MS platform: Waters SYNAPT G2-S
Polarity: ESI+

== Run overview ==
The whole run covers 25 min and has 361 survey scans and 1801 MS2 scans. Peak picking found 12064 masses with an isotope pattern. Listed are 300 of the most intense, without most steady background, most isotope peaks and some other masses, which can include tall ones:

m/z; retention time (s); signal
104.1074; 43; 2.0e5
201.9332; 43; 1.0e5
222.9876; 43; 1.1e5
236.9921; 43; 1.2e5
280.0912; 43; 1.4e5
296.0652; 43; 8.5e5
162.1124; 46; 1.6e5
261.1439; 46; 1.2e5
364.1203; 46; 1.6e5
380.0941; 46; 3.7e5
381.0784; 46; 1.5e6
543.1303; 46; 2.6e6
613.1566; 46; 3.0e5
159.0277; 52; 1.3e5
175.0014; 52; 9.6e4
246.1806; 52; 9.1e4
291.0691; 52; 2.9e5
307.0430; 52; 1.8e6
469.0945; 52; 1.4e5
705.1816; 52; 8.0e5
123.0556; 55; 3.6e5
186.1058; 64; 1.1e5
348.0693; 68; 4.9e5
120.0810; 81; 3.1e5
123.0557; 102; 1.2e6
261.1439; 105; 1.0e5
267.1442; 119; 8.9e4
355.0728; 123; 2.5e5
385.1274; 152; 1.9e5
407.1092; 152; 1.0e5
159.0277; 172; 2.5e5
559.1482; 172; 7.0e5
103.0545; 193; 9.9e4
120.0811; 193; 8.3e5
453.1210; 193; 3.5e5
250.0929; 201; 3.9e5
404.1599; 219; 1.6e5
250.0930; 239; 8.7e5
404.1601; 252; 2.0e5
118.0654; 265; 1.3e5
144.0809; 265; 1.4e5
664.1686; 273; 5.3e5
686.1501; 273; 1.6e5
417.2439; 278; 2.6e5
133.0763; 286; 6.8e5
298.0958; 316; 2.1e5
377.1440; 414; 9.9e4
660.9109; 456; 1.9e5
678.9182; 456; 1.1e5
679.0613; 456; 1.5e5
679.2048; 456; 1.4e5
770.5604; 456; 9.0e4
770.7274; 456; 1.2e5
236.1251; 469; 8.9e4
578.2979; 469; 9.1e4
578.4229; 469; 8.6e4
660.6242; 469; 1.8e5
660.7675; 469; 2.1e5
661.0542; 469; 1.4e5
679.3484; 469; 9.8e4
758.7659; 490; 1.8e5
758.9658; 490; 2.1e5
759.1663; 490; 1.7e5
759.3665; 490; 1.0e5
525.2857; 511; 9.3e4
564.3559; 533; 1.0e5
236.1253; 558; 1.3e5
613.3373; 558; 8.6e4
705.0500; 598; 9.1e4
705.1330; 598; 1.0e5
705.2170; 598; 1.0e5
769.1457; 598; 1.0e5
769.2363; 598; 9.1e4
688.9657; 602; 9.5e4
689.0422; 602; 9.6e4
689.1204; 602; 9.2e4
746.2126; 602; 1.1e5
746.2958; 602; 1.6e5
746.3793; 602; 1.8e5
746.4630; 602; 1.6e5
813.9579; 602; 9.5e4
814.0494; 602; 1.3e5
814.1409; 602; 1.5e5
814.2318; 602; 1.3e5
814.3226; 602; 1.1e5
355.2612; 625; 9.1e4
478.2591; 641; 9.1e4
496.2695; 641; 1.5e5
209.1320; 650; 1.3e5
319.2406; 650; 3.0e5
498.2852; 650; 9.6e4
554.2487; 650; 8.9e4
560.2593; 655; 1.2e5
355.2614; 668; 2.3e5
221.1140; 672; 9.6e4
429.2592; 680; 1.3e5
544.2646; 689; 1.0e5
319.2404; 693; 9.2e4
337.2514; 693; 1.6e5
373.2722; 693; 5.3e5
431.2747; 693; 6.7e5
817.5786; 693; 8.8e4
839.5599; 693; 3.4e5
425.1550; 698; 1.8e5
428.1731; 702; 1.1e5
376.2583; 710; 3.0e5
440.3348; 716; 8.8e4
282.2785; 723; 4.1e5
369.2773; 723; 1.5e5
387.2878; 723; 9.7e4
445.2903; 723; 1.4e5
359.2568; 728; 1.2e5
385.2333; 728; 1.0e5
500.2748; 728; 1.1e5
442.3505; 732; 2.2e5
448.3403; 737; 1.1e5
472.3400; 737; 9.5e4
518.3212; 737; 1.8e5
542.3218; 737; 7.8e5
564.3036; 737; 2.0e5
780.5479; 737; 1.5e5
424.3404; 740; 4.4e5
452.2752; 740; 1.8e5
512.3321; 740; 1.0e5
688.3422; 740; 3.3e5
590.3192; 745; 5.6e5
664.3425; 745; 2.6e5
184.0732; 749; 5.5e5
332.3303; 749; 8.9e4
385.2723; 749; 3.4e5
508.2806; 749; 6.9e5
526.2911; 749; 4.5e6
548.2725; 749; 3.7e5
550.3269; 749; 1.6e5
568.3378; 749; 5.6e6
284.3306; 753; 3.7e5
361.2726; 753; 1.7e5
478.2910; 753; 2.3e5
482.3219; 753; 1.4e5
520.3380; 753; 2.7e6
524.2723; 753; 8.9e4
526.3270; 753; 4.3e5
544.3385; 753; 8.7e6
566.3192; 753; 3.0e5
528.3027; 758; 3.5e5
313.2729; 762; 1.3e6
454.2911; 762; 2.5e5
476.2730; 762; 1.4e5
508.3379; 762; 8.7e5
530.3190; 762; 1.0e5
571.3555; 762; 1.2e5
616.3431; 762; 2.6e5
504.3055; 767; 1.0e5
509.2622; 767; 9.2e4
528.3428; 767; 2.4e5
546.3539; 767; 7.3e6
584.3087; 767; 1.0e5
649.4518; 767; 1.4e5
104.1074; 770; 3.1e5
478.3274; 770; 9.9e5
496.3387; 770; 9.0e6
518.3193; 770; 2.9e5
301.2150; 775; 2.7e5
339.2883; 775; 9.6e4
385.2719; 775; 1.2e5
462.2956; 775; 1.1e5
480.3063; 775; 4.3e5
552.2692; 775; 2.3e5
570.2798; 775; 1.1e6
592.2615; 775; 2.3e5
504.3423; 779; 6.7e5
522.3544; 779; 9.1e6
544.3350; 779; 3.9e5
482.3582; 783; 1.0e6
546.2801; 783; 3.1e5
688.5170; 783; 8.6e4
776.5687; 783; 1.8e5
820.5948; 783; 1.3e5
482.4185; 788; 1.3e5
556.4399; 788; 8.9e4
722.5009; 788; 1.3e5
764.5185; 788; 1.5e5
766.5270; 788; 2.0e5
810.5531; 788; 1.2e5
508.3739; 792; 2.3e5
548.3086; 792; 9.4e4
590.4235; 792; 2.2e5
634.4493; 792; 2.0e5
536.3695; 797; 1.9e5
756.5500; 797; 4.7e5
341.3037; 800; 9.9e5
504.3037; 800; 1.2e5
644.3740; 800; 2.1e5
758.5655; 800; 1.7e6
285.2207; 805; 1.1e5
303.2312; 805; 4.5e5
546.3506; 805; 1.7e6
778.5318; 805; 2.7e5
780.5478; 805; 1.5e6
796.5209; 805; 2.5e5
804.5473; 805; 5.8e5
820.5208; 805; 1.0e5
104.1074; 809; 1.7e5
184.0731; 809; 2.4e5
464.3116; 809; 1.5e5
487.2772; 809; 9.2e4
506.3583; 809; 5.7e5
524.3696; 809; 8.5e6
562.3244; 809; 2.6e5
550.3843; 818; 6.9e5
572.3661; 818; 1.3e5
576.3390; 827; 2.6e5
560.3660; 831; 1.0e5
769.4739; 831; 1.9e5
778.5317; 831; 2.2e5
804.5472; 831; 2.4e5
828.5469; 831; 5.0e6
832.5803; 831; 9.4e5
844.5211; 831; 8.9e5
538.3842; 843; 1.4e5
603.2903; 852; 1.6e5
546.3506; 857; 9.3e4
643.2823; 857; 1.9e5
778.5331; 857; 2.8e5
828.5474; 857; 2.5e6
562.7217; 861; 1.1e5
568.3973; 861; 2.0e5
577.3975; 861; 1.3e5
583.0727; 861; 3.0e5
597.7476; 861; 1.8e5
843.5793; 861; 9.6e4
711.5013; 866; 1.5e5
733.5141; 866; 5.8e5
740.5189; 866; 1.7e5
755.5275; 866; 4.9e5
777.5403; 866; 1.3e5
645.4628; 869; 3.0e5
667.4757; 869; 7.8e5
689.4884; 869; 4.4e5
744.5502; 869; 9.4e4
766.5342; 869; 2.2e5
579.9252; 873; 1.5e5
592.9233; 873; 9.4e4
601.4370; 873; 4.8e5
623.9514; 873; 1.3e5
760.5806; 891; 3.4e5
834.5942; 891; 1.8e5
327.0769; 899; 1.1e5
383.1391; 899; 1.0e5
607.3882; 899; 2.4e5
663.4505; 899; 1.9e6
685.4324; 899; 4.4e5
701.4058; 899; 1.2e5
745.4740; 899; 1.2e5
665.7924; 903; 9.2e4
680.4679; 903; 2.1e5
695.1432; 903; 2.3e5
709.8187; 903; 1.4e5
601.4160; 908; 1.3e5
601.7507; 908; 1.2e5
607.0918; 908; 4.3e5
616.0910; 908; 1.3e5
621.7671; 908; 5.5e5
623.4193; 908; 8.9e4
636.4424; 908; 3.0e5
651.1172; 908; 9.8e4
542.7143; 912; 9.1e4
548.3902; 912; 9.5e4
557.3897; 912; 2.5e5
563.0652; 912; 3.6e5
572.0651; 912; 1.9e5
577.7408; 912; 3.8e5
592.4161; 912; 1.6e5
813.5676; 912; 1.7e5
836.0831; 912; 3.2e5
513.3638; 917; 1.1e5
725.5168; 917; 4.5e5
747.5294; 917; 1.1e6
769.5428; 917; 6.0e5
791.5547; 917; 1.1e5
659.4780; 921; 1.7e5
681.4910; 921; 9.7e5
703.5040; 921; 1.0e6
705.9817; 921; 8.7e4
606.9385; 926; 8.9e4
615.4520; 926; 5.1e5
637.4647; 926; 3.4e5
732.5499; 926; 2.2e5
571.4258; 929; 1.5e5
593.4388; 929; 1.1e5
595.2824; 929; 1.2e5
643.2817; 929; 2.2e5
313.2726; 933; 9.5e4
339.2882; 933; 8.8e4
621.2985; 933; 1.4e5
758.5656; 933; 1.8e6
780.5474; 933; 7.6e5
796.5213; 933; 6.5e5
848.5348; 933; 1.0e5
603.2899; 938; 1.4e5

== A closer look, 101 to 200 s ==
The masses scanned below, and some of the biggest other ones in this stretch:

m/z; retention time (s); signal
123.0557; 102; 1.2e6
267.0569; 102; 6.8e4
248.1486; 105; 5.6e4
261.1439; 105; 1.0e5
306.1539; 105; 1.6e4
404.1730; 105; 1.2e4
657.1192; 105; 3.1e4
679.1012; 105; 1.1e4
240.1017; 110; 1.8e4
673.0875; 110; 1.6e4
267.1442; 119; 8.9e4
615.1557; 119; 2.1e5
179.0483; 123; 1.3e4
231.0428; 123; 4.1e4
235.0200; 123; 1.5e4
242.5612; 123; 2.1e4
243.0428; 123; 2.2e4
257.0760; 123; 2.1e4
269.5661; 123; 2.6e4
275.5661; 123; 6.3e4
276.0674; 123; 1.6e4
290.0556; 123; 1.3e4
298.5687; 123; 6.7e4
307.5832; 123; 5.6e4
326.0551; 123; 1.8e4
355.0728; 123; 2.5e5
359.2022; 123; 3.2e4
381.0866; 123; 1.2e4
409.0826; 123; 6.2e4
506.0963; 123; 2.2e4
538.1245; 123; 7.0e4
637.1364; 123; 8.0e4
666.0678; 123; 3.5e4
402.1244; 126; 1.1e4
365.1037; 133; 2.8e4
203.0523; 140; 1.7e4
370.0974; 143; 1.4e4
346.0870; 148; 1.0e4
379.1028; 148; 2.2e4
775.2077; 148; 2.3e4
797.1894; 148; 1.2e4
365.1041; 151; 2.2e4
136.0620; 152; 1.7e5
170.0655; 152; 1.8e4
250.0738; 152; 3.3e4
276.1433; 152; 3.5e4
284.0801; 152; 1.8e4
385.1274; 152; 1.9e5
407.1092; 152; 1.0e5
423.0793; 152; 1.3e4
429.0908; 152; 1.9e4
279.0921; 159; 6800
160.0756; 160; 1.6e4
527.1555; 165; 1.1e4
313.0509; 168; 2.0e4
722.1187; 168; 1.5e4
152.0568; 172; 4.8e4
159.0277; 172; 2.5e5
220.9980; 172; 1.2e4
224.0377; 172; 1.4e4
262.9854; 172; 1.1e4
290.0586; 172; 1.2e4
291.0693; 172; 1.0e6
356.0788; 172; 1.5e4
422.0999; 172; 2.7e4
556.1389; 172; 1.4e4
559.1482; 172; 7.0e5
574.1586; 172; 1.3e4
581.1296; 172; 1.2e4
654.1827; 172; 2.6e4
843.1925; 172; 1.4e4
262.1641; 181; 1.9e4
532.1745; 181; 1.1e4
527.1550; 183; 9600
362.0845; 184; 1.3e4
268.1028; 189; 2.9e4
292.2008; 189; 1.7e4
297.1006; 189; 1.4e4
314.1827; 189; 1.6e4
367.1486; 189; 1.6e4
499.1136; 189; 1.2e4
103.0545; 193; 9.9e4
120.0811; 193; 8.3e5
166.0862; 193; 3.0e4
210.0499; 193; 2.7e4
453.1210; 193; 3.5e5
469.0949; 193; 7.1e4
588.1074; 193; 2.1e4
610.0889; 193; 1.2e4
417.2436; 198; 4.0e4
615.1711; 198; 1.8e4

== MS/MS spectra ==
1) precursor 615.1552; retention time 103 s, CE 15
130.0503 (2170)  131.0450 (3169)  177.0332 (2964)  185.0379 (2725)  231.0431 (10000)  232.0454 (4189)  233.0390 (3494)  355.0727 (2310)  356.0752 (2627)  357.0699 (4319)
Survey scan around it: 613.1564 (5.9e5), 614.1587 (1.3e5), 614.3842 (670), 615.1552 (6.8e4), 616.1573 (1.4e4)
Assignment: Low-mass fragments fit 130.0503 C5H8NO3+. No formula scored well. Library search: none.

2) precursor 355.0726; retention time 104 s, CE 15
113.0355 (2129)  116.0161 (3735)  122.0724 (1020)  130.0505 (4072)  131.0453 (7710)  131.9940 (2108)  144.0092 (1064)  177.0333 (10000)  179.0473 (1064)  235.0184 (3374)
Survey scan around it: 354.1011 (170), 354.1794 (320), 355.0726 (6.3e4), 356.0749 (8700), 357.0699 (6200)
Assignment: [M+H]+ of C10H18N4O6S2; a weak lead is Cys-Gly disulfide, NC(CSSCC(N)C(=O)NCC(=O)O)C(=O)NCC(=O)O or something close to it.
Fragment ions:
113.0355: C4H5N2O2+
116.0161: C4H6NOS+
122.0724: C8H10O+•
130.0505: C5H8NO3+
131.0453: C4H7N2O3+
131.9940: C4H6NS2+
177.0333: C5H9N2O3S+
Structure candidates for C10H18N4O6S2 [M+H]+, most likely first:
0.36 Cys-Gly disulfide, NC(CSSCC(N)C(=O)NCC(=O)O)C(=O)NCC(=O)O
0.64 something else

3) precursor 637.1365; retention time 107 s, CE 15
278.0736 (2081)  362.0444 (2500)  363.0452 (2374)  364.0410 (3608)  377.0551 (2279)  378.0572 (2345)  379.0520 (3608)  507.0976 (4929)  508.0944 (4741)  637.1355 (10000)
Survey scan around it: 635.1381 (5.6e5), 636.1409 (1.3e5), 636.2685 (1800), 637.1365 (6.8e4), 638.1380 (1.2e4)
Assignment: Candidate ion formulas, none certain: C20H31N4NaO16P+ 0.13. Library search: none.

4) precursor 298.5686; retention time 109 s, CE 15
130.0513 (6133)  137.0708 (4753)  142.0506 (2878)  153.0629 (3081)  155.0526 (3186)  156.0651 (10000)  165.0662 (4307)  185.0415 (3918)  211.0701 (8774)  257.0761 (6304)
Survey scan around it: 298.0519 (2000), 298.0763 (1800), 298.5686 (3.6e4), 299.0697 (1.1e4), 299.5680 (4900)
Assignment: No formula scored well. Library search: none.

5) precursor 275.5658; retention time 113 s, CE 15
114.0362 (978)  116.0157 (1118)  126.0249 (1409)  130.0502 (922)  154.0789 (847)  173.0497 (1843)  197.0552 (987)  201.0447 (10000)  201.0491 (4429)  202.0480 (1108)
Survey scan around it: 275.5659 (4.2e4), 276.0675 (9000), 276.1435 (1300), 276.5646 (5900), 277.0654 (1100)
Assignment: Reads as multiply charged ion. This ion alone may not settle the call.

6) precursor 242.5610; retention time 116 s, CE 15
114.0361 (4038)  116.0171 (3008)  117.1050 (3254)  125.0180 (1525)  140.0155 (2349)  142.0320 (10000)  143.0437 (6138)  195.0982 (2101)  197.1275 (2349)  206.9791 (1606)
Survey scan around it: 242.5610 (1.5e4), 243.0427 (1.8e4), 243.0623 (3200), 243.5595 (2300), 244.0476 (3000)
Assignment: Reads as multiply charged ion. This ion alone may not settle the call. The spectrum may be mixed.

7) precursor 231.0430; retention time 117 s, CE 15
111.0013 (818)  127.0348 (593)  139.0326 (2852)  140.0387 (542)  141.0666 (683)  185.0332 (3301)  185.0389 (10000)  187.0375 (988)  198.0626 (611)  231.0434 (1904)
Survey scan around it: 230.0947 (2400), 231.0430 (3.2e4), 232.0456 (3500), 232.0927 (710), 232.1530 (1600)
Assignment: Tentative composition C8H11N2O4S+. A better scan would help confirm this.
Fragment ions:
111.0013: C4H3N2S+
139.0326: C6H7N2S+ loss of C2H4O4
141.0666: C6H9N2O2+ loss of C2H2O2S
185.0389: C7H9N2O2S+ loss of CH2O2
231.0434: precursor
Structure candidates for C8H10N2O4S [M+H]+, most likely first:
0.10 CC(O)C(=O)Nc1nc(CC(=O)O)cs1 (in silico)
0.90 something else

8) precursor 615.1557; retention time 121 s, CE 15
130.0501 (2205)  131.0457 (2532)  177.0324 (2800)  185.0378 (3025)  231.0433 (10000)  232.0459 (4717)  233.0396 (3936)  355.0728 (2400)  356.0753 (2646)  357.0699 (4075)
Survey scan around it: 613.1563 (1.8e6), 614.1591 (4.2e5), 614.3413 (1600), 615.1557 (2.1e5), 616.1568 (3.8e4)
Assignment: Low-mass fragments fit 130.0501 C5H8NO3+. No formula scored well. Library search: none.

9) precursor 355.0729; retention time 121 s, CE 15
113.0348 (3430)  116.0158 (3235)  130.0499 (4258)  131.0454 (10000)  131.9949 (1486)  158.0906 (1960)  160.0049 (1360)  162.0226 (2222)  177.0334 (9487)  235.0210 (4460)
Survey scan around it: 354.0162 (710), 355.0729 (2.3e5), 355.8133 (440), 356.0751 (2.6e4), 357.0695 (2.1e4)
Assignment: [M+H]+ of C10H18N4O6S2; a weak lead is Cys-Gly disulfide, NC(CSSCC(N)C(=O)NCC(=O)O)C(=O)NCC(=O)O or something close to it.
Fragment ions:
113.0348: C4H5N2O2+
116.0158: C4H6NOS+
130.0499: C5H8NO3+
131.0454: C4H7N2O3+
162.0226: C5H8NO3S+
177.0334: C5H9N2O3S+
235.0210: C7H11N2O3S2+
Structure candidates for C10H18N4O6S2 [M+H]+, most likely first:
0.36 Cys-Gly disulfide, NC(CSSCC(N)C(=O)NCC(=O)O)C(=O)NCC(=O)O
0.64 something else

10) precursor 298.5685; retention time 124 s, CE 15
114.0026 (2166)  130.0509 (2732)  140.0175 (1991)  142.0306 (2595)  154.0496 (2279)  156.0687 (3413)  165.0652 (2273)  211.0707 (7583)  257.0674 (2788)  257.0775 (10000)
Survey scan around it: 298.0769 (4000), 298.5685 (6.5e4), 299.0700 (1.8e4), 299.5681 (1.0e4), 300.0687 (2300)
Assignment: Reads as multiply charged ion. This ion alone may not settle the call.

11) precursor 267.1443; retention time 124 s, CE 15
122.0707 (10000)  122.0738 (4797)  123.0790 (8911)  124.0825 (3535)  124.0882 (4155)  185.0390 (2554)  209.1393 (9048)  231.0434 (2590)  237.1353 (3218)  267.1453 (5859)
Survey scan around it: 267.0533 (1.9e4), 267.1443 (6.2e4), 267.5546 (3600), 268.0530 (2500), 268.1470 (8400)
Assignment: Precursor loses CH2O to 237.1353. Candidate ion formulas, none certain: C12H19N4O3+ 0.80. If right, neutral C12H18N4O3, [M+H]+. Under C12H19N4O3+: fragment formulas: 237.1353 C11H17N4O2+, 209.1393 C10H17N4O+, 122.0707 C6H8N3+. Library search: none.

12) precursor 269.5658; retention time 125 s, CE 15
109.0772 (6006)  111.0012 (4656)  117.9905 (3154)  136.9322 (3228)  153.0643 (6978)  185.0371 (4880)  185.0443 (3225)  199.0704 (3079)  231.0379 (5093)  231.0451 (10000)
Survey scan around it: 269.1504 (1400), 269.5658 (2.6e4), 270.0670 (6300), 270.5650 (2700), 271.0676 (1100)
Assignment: Reads as multiply charged ion. This ion alone may not settle the call.

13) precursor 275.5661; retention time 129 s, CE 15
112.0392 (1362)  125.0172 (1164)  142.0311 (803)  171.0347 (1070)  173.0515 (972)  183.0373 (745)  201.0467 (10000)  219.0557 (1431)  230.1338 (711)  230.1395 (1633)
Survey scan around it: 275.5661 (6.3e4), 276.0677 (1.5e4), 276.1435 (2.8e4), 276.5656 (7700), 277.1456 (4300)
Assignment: Reads as multiply charged ion. This ion alone may not settle the call.

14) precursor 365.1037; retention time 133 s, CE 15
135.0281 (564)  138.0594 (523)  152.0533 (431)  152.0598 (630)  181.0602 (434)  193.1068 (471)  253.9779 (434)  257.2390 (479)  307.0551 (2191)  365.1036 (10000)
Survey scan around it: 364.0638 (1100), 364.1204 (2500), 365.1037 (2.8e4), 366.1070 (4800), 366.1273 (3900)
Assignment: No formula scored well. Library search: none.

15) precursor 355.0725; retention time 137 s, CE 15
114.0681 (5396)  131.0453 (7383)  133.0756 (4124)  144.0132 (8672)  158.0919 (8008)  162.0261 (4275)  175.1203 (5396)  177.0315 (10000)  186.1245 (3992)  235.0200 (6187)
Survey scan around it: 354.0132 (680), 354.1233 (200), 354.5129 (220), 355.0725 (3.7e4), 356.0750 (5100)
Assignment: Tentative composition C10H19N4O6S2+.
Fragment ions:
131.0453: C4H7N2O3+
133.0756: C8H9N2+
158.0919: C6H12N3O2+
186.1245: C8H16N3O2+
235.0200: C7H11N2O3S2+

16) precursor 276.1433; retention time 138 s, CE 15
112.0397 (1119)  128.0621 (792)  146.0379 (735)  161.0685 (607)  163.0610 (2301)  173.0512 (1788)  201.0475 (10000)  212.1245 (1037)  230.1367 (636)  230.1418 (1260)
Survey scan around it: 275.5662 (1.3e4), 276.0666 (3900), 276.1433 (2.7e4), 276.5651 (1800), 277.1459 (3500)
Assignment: Tentative composition C12H22NO6+. This spectrum alone may not be enough to confirm it. Much of the strong signal is not assigned to this ion.

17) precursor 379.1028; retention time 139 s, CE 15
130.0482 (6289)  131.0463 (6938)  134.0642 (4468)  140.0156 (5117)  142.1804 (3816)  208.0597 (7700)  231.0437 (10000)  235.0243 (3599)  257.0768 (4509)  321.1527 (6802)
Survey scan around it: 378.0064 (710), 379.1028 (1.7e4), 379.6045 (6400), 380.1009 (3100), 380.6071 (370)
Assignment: Reads as multiply charged ion. This ion alone may not settle the call.

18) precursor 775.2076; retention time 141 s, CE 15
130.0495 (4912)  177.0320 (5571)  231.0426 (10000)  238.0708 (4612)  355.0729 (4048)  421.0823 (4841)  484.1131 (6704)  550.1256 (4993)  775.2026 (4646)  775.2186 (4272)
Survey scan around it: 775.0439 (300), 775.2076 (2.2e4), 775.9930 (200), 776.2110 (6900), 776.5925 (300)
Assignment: Tentative composition C26H43N6O17S2+.
Fragment ions:
130.0495: C5H8NO3+
775.2186: precursor
Structure candidates for C26H42N6O17S2 [M+H]+, most likely first:
0.17 NC(CCC(=O)NC(CSSCC(NC(=O)CCC(NCC(=O)C(O)C(O)C(O)CO)C(=O)O)C(=O)NCC(=O)O)C(=O)NCC(=O)O)C(=O)O (in silico)
0.83 something else

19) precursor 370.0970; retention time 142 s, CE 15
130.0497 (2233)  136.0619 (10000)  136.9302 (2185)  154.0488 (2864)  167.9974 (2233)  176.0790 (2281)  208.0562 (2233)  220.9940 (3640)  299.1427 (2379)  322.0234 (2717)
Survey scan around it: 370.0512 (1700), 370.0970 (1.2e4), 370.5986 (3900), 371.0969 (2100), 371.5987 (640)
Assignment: Reads as multiply charged ion. This ion alone may not settle the call.

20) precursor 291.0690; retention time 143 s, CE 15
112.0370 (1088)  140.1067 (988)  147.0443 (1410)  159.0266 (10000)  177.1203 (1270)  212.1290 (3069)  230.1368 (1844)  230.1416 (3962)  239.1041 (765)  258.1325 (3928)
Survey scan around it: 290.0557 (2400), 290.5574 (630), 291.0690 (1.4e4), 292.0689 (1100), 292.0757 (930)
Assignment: The ion is C10H12N4NaO5+. A better scan would help confirm this. Much of the strong signal is not assigned to this ion.

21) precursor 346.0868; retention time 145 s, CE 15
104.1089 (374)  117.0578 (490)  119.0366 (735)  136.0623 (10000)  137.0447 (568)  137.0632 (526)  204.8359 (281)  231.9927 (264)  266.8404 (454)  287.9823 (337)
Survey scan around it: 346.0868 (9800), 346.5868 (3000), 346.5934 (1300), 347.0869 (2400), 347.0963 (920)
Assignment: Reads as multiply charged ion. This ion alone may not settle the call.

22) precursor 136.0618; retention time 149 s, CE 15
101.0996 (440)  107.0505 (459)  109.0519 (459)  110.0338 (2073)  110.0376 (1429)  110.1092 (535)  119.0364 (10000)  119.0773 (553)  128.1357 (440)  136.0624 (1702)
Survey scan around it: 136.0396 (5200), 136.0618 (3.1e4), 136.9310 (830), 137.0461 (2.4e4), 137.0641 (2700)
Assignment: The ion is C5H6N5+. A better scan would help confirm this.

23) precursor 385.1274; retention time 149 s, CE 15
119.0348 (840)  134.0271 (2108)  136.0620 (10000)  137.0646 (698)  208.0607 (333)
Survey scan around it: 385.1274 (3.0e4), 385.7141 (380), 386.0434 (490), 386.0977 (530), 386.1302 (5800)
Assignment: S-adenosylhomocysteine, Nc1ncnc2c1ncn2C1OC(CSCCC(N)C(=O)O)C(O)C1O or a close isomer (C14H20N6O5S, [M+H]+). Class: 5'-deoxyribonucleosides.
Fragment ions:
134.0271: C4H8NO2S+
136.0620: C5H6N5+
Structure candidates for C14H20N6O5S [M+H]+, most likely first:
0.34 S-adenosylhomocysteine, Nc1ncnc2c1ncn2C1OC(CSCCC(N)C(=O)O)C(O)C1O
0.66 something else

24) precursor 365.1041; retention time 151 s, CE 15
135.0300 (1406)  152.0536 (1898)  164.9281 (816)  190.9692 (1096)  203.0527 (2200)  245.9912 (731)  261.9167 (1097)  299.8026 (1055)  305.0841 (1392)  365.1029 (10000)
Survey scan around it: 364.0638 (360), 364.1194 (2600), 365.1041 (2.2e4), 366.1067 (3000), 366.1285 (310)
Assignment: Precursor loses C2H4O2 to 305.0841, C6H10O5 to 203.0527. No formula scored well. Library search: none.

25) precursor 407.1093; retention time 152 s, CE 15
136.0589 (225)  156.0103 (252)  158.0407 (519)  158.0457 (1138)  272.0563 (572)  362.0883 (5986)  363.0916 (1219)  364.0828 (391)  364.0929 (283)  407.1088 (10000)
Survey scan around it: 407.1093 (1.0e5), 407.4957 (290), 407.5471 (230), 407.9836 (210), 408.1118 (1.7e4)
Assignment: Comes out with scan 23, and together they fit one molecule, C14H20N6O5S, as [M+H]+ there and [M+Na]+ here. [M+Na]+ of C14H20N6O5S, probably S-adenosylhomocysteine, Nc1ncnc2c1ncn2C1OC(CSCCC(N)C(=O)O)C(O)C1O. Class: 5'-deoxyribonucleosides.
Fragment ions:
362.0883: C13H17N5NaO4S+ loss of CH3NO
407.1088: precursor
Structure candidates for C14H20N6O5S [M+Na]+, most likely first:
0.78 S-adenosylhomocysteine, Nc1ncnc2c1ncn2C1OC(CSCCC(N)C(=O)O)C(O)C1O
0.05 Nc1ccnc2c1nnn2C1OC(CSCCC(N)C(=O)O)C(O)C1O
0.17 something else

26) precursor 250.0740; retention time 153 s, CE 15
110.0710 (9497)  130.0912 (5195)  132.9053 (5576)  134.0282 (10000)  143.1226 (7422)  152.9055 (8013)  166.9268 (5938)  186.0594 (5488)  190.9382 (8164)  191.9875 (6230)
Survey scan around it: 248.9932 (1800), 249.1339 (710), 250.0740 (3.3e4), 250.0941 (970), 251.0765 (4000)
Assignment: Precursor loses CH2O2 + H2O to 186.0594. Low-mass fragments fit 110.0710 C5H8N3+. Commonly read as 110.0710 (histidine immonium), though other structures fit. No formula scored well. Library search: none.

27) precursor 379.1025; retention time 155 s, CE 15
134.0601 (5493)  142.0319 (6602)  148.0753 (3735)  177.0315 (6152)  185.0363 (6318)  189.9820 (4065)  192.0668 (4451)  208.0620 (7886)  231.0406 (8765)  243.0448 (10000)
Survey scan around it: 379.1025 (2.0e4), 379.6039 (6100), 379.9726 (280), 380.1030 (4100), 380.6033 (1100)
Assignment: Reads as multiply charged ion. This ion alone may not settle the call.

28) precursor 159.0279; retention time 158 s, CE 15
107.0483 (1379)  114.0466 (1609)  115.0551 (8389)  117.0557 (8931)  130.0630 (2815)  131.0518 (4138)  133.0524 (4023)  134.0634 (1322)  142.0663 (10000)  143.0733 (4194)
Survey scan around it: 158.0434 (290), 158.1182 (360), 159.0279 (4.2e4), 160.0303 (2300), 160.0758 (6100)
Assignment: This mass peaks at the same time as that of scan 20, whose fragments include this mass, so it may be a piece broken off in the ion source. Going by this scan only: Tentative composition C6H7O5+. A better scan would help confirm this. Much of the strong signal is not assigned to this ion.

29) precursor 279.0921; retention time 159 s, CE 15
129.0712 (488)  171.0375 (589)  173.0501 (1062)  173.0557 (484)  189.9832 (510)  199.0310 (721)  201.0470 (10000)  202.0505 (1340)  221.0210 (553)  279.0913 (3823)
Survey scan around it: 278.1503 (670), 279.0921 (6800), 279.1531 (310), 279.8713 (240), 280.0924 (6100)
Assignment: [M+H]+ of C18H15OP, probably Triphenylphosphine oxide, O=P(c1ccccc1)(c1ccccc1)c1ccccc1. Class: Benzene and substituted derivatives.
Fragment ions:
199.0310: C12H8OP+ loss of C6H8
201.0470: C12H10OP+ (*P(=O)(c1ccccc1)c1ccccc1)
279.0913: precursor
Structure candidates for C18H15OP [M+H]+, most likely first:
0.81 Triphenylphosphine oxide, O=P(c1ccccc1)(c1ccccc1)c1ccccc1
0.19 something else

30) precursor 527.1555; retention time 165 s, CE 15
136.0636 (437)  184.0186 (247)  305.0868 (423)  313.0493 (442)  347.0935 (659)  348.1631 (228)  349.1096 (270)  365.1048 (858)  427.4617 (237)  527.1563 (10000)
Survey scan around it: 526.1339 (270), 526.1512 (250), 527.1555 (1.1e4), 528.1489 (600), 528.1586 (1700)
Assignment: Tentative composition C18H32NaO16+. A better scan would help confirm this.

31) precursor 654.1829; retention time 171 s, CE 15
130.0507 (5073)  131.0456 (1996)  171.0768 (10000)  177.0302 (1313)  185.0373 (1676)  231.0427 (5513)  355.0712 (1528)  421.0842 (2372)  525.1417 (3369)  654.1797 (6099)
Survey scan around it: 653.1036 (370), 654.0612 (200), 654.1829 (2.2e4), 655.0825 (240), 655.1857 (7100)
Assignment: Precursor loses C5H7NO3 to 525.1417. Low-mass fragments fit 130.0507 C5H8NO3+. No formula scored well. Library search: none.

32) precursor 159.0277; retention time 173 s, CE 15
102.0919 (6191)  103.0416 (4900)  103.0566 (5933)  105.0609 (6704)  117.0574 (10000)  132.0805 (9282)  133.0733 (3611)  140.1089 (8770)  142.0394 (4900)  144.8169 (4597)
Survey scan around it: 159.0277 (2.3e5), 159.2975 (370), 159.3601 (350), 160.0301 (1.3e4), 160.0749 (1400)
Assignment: This mass peaks at the same time as that of scan 20, which has this ion among its fragments, so it may be a piece formed before the scan. From this scan alone: Tentative composition C6H7O5+. A better scan would help confirm this. Much of the strong signal is not assigned to this ion.

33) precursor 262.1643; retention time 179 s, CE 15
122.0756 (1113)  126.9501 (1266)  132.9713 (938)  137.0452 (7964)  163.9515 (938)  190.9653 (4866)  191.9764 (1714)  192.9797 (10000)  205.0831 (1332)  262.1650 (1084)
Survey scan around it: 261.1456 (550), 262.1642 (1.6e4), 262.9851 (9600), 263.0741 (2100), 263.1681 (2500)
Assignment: No formula scored well. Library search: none.

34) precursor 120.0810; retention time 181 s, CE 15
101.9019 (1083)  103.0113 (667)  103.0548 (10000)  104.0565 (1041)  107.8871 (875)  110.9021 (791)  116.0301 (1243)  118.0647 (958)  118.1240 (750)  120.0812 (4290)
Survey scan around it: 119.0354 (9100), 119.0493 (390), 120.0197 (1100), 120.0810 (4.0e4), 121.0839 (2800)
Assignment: Tentative composition C8H10N+. This spectrum alone may not be enough to confirm it.
Fragment ions:
103.0548: C8H7+ loss of NH3
120.0812: precursor

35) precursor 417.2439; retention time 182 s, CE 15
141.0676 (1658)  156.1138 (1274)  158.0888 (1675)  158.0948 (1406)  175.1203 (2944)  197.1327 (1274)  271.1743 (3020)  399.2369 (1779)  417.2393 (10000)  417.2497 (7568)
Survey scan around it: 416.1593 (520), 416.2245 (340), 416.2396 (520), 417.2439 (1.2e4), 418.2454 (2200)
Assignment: Precursor loses H2O to 399.2369. No formula scored well. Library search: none.

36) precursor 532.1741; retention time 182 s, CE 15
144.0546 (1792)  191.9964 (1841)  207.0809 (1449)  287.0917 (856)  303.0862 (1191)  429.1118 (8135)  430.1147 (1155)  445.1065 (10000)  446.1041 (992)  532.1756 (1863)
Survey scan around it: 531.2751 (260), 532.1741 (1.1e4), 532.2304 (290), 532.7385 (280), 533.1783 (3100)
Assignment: [M+H]+ of C25H29N3O8S; a weak lead is O=C1C(=O)N(CCN2CCOCC2)C(c2ccco2)C1=C(O)c1ccc(S(=O)(=O)N2CCOCC2)cc1 or something close to it.
Fragment ions:
191.9964: C5H6NO5S+
429.1118: C21H21N2O6S+
445.1065: C21H21N2O7S+ loss of C4H9NO
532.1756: precursor
Structure candidates for C25H29N3O8S [M+H]+, most likely first:
0.40 O=C1C(=O)N(CCN2CCOCC2)C(c2ccco2)C1=C(O)c1ccc(S(=O)(=O)N2CCOCC2)cc1
0.60 something else

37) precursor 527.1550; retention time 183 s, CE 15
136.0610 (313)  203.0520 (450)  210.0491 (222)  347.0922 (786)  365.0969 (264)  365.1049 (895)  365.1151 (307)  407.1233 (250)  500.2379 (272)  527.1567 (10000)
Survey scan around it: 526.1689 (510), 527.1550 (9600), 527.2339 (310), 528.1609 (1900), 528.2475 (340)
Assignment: The ion is C18H32NaO16+.

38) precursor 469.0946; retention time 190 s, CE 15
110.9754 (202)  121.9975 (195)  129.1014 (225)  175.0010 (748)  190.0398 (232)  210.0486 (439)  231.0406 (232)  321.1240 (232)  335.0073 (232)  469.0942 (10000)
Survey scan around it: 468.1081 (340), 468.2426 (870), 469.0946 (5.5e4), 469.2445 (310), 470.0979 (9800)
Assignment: No formula scored well. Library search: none.

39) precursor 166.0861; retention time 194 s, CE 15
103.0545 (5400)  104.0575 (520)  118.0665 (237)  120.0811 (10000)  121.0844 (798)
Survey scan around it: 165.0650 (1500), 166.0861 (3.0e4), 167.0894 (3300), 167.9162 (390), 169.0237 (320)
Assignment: Likely Phenylalanine, NC(Cc1ccccc1)C(=O)O or a close isomer (C9H11NO2, [M+H]+). Class: Carboxylic acids and derivatives.
Fragment ions:
103.0545: C8H7+ loss of CH5NO2
120.0811: C8H10N+ loss of CH2O2
Structure candidates for C9H11NO2 [M+H]+, most likely first:
0.47 Phenylalanine, NC(Cc1ccccc1)C(=O)O
0.53 something else

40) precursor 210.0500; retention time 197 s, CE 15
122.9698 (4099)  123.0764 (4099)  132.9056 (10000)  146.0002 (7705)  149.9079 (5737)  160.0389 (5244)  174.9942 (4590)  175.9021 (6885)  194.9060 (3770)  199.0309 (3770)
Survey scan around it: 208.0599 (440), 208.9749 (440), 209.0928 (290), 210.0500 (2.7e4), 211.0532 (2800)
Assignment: Appears at about the same time as scan 39, and the two masses fit one molecule, C9H11NO2, as [M+H]+ there and [M+2Na-H]+ here. Without that clue: No formula scored well. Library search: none.

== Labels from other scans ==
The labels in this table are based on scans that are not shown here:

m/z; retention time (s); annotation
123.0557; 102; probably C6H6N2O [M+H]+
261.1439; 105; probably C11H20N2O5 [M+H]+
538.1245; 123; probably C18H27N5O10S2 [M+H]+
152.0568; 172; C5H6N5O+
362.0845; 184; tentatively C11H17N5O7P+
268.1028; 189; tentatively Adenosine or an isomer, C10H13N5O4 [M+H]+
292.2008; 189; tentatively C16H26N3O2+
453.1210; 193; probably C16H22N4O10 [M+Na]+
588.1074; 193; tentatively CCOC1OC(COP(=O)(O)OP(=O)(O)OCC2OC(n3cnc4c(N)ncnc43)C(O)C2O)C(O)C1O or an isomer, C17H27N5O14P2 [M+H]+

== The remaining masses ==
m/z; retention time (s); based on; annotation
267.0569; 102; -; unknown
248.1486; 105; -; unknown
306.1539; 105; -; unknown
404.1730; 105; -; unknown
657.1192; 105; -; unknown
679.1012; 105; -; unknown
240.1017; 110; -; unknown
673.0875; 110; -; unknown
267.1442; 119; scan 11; unknown
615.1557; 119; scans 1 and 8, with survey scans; probably an isotope peak of 613.1562
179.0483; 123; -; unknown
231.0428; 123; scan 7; tentatively C8H11N2O4S+
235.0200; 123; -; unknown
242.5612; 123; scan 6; probably a multiply charged ion
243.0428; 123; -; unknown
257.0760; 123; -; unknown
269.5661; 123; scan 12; probably a multiply charged ion
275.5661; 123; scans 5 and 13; probably a multiply charged ion
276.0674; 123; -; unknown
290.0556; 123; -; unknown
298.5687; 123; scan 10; probably a multiply charged ion
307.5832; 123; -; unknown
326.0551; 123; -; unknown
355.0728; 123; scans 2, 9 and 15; tentatively Cys-Gly disulfide or an isomer, C10H18N4O6S2 [M+H]+
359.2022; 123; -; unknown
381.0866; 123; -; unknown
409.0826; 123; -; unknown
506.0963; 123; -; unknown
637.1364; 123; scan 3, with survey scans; probably an isotope peak of 635.1381
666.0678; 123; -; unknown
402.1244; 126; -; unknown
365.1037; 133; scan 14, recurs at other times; unknown (perhaps background, or a peak's tail)
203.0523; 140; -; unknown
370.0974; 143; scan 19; probably a multiply charged ion
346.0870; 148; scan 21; probably a multiply charged ion
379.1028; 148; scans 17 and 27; probably a multiply charged ion
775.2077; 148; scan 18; tentatively C26H43N6O17S2+
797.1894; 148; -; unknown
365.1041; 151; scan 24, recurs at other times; unknown (perhaps background, or a peak's tail)
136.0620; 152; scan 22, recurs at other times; probably C5H6N5+ (perhaps background, or a peak's tail)
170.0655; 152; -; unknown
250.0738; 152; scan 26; unknown
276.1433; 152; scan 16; tentatively C12H22NO6+ (the spectrum may be mixed)
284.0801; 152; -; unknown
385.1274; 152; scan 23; S-adenosylhomocysteine or an isomer, C14H20N6O5S [M+H]+
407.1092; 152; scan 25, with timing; probably [M+Na]+ of the molecule that gives 385.1274 (S-adenosylhomocysteine or an isomer)
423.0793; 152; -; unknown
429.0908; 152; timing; probably [M+2Na-H]+ of the molecule that gives 385.1274 (S-adenosylhomocysteine or an isomer)
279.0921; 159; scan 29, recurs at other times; likely Triphenylphosphine oxide, C18H15OP [M+H]+, usually a lab contaminant (perhaps background, or a peak's tail)
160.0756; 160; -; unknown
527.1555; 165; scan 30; tentatively C18H32NaO16+
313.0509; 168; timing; probably [M+2Na-H]+ of the molecule that gives 291.0693 (C10H12N4O5)
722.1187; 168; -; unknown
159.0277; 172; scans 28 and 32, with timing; C6H7O5+, probably an in-source fragment of the molecule that gives 291.0693 (C10H12N4O5)
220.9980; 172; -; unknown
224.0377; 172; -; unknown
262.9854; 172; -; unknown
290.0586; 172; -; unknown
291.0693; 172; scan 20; probably C10H12N4NaO5+ (the spectrum may be mixed), which with 313.0509, 559.1482 and 159.0277 fits [M+Na]+ of C10H12N4O5
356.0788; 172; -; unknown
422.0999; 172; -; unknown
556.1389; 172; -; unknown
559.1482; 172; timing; probably [2M+Na]+ of the molecule that gives 291.0693 (C10H12N4O5)
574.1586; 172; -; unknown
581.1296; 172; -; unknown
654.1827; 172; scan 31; unknown
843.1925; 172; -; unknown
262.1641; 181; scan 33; unknown
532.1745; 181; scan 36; tentatively O=C1C(=O)N(CCN2CCOCC2)C(c2ccco2)C1=C(O)c1ccc(S(=O)(=O)N2CCOCC2)cc1 or an isomer, C25H29N3O8S [M+H]+
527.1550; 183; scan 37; probably C18H32NaO16+
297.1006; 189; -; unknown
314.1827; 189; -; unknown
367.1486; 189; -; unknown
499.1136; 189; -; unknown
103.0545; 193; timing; probably an in-source fragment of the molecule that gives 120.0811 (tentatively C8H10N+)
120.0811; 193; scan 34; tentatively C8H10N+
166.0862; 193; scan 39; likely Phenylalanine or an isomer, C9H11NO2 [M+H]+
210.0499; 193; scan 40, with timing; probably [M+2Na-H]+ of the molecule that gives 166.0862 (likely Phenylalanine or an isomer)
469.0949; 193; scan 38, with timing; probably [M+K]+ of the molecule that gives 453.1210 (C16H22N4O10)
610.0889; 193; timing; probably [M+Na]+ of the molecule that gives 588.1074 (C17H27N5O14P2)
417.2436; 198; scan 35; unknown
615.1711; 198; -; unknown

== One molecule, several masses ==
- At 152 s, 3 masses probably come from one molecule, S-adenosylhomocysteine or an isomer (C14H20N6O5S): 385.1274 [M+H]+, 407.1092 [M+Na]+ and 429.0908 [M+2Na-H]+.
- At 172 s, 4 masses probably come from one molecule, C10H12N4O5: 291.0693 [M+Na]+, 313.0509 [M+2Na-H]+, 559.1482 [2M+Na]+ and 159.0277 fragment.
- At 193 s, 2 masses probably come from one molecule, likely Phenylalanine or an isomer (C9H11NO2): 166.0862 [M+H]+ and 210.0499 [M+2Na-H]+.
- At 193 s, 2 masses probably come from one molecule, tentatively CCOC1OC(COP(=O)(O)OP(=O)(O)OCC2OC(n3cnc4c(N)ncnc43)C(O)C2O)C(O)C1O or an isomer (C17H27N5O14P2): 588.1074 [M+H]+ and 610.0889 [M+Na]+.
- At 193 s, 2 masses probably come from one molecule, C16H22N4O10: 453.1210 [M+Na]+ and 469.0949 [M+K]+.